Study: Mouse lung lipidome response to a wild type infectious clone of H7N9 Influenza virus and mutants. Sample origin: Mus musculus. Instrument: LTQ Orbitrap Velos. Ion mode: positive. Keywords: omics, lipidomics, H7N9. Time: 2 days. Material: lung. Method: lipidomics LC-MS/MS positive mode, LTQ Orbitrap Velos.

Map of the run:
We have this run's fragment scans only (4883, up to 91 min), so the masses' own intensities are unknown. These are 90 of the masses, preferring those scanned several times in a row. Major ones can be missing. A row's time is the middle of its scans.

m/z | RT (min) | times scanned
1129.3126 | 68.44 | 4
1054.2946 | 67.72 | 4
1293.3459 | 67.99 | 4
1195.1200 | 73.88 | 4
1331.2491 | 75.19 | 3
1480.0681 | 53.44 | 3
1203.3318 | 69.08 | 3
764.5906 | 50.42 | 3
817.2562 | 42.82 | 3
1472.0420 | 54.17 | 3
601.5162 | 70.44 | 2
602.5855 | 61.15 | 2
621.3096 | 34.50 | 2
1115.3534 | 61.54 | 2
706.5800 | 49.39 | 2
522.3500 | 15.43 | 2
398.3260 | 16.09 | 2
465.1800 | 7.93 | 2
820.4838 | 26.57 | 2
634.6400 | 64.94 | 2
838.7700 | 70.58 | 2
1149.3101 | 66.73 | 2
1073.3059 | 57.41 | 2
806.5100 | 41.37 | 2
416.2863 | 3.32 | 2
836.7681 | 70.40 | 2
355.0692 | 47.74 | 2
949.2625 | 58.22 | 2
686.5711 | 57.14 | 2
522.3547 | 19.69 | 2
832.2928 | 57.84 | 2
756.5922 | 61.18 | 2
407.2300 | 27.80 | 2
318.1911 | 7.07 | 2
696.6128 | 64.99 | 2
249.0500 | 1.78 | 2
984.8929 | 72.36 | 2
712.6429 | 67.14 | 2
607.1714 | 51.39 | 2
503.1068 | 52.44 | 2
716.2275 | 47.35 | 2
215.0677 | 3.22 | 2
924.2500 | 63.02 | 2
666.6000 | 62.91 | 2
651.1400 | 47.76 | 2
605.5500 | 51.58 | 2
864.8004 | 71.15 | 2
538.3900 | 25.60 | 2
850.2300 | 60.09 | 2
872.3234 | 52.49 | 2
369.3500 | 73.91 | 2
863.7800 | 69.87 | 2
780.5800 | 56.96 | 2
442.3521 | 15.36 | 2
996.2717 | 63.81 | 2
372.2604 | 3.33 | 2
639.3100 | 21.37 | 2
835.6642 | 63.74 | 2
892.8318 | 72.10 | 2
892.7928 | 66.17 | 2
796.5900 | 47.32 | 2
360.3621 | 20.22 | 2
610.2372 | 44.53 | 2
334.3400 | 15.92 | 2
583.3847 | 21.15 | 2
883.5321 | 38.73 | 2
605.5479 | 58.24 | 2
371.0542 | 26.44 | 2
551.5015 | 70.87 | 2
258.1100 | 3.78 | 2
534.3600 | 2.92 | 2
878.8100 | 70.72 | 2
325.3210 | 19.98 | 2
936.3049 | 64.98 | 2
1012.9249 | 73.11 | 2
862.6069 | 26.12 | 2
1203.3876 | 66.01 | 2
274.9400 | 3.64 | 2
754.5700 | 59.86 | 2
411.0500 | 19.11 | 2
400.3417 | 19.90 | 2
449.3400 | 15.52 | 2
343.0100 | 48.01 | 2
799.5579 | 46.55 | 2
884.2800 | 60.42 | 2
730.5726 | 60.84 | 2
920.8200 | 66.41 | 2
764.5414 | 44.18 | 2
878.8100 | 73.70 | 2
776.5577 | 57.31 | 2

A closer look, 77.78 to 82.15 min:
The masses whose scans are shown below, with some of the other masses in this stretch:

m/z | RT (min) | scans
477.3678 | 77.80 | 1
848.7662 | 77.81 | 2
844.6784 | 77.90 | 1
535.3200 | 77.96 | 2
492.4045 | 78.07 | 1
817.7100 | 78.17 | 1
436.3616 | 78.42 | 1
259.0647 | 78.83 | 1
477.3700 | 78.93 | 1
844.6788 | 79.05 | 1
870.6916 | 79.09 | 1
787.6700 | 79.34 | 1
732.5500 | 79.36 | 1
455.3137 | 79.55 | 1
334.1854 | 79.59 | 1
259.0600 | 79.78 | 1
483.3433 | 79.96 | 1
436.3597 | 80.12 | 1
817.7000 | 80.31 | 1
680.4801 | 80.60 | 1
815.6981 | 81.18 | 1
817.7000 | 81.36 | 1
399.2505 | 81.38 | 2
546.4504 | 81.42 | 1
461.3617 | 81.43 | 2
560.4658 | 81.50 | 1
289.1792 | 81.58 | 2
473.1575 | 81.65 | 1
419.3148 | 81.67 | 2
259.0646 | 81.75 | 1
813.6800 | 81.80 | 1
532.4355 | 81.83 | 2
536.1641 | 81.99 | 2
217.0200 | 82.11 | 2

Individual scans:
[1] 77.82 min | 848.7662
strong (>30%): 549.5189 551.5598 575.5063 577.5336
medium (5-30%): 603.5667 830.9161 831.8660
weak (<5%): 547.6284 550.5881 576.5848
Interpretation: Composition C53H102NO6+; not identified further. A better scan would help confirm this.

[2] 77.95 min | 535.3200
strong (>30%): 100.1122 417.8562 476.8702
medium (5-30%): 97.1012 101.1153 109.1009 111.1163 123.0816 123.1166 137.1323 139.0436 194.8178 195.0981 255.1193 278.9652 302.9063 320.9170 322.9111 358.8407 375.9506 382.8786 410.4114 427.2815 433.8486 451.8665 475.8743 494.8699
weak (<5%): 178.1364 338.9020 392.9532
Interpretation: Fragments with one fitting formula: 137.1323 C10H17+, 123.1166 C9H15+, 111.1163 C8H15+, 109.1009 C8H13+, 100.1122 C6H14N+, 97.1012 C7H13+.

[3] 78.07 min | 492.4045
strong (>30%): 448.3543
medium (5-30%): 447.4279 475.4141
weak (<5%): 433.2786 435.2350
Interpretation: Candidate ion formulas, none certain: C30H54NO4+ 0.18.

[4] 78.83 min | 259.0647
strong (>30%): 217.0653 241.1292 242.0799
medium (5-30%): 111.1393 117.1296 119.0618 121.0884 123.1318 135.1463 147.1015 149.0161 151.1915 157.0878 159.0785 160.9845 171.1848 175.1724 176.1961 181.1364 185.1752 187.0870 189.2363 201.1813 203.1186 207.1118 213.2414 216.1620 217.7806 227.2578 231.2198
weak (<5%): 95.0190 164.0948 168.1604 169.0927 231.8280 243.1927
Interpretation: Unassigned.

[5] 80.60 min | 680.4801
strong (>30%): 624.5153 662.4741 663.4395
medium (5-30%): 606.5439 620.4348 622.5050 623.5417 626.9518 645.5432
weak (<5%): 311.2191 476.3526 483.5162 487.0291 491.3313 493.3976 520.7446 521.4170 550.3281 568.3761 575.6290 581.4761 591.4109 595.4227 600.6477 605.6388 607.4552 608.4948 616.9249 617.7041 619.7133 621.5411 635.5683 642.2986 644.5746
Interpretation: Ion formula probably C42H67NO4P+. This ion alone may not settle the call.

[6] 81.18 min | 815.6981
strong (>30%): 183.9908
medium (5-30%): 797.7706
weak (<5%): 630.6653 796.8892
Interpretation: Ion formula probably C47H96N2O6P+.

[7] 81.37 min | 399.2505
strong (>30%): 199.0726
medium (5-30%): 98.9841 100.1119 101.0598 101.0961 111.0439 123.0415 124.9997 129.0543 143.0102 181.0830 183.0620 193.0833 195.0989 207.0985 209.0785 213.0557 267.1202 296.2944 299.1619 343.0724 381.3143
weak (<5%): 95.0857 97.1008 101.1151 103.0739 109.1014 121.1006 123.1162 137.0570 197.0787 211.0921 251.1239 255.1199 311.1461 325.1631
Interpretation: Likely Tri(butoxyethyl)phosphate, CCCCOCCOP(=O)(OCCOCCCC)OCCOCCCC or a close isomer (C18H39O7P, [M+H]+).
Structure candidates for C18H39O7P [M+H]+, most likely first:
Tri(butoxyethyl)phosphate, CCCCOCCOP(=O)(OCCOCCCC)OCCOCCCC (40%)
other (60%)
Peak assignments:
299.1619 C12H28O6P+
199.0726 C6H16O5P+
143.0102 C2H8O5P+
129.0543 C6H9O3+
124.9997 C2H6O4P+
123.1162 C9H15+
111.0439 C6H7O2+
101.0961 C6H13O+
101.0598 C5H9O2+
98.9841 H4O4P+
95.0857 C7H11+

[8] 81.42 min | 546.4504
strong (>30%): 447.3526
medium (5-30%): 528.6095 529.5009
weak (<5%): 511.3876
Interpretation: Ion formula probably C34H60NO4+. A better scan would help confirm this.

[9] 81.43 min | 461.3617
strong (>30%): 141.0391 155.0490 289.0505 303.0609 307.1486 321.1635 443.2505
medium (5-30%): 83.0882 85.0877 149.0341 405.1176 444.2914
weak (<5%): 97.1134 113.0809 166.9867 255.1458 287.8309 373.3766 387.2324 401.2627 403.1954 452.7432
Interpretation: Composition C29H49O4+; not identified further. A better scan would help confirm this. Much of the strong signal is not assigned to this ion.

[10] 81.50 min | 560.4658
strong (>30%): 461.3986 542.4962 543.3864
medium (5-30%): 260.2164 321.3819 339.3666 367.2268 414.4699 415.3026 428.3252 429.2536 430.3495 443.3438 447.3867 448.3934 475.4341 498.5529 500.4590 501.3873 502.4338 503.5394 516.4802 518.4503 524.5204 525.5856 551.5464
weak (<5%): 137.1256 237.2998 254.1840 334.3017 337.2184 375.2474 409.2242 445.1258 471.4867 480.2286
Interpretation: Ion formula probably C35H62NO4+. A better scan would help confirm this.

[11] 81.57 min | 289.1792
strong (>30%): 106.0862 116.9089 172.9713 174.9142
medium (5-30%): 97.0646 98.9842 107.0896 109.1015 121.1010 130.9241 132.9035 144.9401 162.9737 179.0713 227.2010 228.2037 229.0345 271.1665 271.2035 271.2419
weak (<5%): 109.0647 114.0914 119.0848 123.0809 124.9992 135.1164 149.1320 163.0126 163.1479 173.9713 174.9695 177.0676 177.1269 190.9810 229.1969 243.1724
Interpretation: Fragments with one fitting formula: 121.1010 C9H13+, 109.1015 C8H13+.

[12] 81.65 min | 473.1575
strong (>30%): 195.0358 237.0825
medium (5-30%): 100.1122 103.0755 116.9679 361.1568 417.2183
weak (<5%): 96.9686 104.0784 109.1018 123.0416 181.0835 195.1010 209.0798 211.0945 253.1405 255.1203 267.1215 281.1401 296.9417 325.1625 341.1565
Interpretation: Fragments with one fitting formula: 103.0755 C5H11O2+, 100.1122 C6H14N+.

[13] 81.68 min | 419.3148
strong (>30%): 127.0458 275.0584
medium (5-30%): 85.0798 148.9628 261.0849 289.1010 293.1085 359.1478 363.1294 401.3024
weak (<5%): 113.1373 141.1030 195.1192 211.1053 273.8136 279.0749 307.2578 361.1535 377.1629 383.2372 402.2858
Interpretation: Ion formula probably C26H43O4+. A better scan would help confirm this. Much of the strong signal is not assigned to this ion.

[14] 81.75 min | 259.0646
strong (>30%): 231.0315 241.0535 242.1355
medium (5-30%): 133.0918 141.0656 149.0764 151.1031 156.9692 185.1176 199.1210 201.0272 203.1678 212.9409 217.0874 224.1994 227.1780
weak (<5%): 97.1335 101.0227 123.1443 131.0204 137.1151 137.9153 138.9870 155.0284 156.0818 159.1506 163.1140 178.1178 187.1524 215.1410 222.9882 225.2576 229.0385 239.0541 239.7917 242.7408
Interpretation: Mass differences fit H2O to 241.0535.

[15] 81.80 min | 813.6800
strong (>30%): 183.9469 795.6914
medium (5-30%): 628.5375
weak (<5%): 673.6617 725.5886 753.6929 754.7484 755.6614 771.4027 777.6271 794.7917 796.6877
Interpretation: Ion formula probably C47H94N2O6P+. A better scan would help confirm this. Much of the strong signal is not assigned to this ion.

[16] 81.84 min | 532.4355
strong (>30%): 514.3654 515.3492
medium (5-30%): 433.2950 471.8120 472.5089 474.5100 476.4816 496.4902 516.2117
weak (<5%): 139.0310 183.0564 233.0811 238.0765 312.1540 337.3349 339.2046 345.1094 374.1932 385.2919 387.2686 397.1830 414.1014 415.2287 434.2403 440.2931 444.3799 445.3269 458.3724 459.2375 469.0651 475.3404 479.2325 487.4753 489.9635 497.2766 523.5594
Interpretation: Ion formula probably C33H58NO4+. A better scan would help confirm this. Much of the strong signal is not assigned to this ion.

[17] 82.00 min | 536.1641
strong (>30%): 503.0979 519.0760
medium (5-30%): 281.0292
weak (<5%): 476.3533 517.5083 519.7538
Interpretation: Reads as siloxane background ion. A better scan would help confirm this.

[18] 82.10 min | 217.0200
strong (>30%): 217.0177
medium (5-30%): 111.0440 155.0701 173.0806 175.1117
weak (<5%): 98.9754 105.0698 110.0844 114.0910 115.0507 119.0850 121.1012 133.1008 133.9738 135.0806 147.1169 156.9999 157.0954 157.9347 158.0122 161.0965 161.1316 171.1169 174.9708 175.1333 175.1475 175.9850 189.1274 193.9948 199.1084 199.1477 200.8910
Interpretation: Not annotated.

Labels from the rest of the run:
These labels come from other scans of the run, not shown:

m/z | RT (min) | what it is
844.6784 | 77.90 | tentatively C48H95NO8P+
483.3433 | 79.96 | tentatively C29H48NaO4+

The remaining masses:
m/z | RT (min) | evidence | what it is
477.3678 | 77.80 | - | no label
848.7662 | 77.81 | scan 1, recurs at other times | probably C53H102NO6+ (perhaps background, or a peak's tail)
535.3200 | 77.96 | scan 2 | no label
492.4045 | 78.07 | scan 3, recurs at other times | no label (perhaps background, or a peak's tail)
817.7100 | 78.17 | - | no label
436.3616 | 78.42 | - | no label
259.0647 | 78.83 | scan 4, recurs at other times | no label (perhaps background, or a peak's tail)
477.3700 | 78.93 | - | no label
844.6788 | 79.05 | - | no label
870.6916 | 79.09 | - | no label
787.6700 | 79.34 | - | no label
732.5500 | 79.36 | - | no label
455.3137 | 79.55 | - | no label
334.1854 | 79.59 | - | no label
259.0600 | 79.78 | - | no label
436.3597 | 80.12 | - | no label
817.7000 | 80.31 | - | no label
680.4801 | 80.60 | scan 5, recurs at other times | tentatively C42H67NO4P+ (perhaps background, or a peak's tail)
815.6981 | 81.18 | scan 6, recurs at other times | tentatively C47H96N2O6P+ (perhaps background, or a peak's tail)
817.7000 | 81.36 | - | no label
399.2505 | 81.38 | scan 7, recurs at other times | likely Tri(butoxyethyl)phosphate or an isomer, C18H39O7P [M+H]+, usually a lab contaminant (perhaps background, or a peak's tail)
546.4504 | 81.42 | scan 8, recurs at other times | tentatively C34H60NO4+ (perhaps background, or a peak's tail)
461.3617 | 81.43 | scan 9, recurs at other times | probably C29H49O4+ (the spectrum may be mixed) (perhaps background, or a peak's tail)
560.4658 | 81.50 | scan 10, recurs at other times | tentatively C35H62NO4+ (perhaps background, or a peak's tail)
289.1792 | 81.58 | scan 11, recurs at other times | no label (perhaps background, or a peak's tail)
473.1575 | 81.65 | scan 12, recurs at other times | no label (perhaps background, or a peak's tail)
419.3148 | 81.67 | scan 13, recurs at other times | tentatively C26H43O4+ (the spectrum may be mixed) (perhaps background, or a peak's tail)
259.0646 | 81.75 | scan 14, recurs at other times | no label (perhaps background, or a peak's tail)
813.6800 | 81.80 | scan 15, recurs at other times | tentatively C47H94N2O6P+ (the spectrum may be mixed) (perhaps background, or a peak's tail)
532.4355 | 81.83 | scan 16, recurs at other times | tentatively C33H58NO4+ (the spectrum may be mixed) (perhaps background, or a peak's tail)
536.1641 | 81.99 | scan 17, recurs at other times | probably a siloxane background ion (perhaps background, or a peak's tail)
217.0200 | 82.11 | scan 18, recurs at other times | no label (perhaps background, or a peak's tail)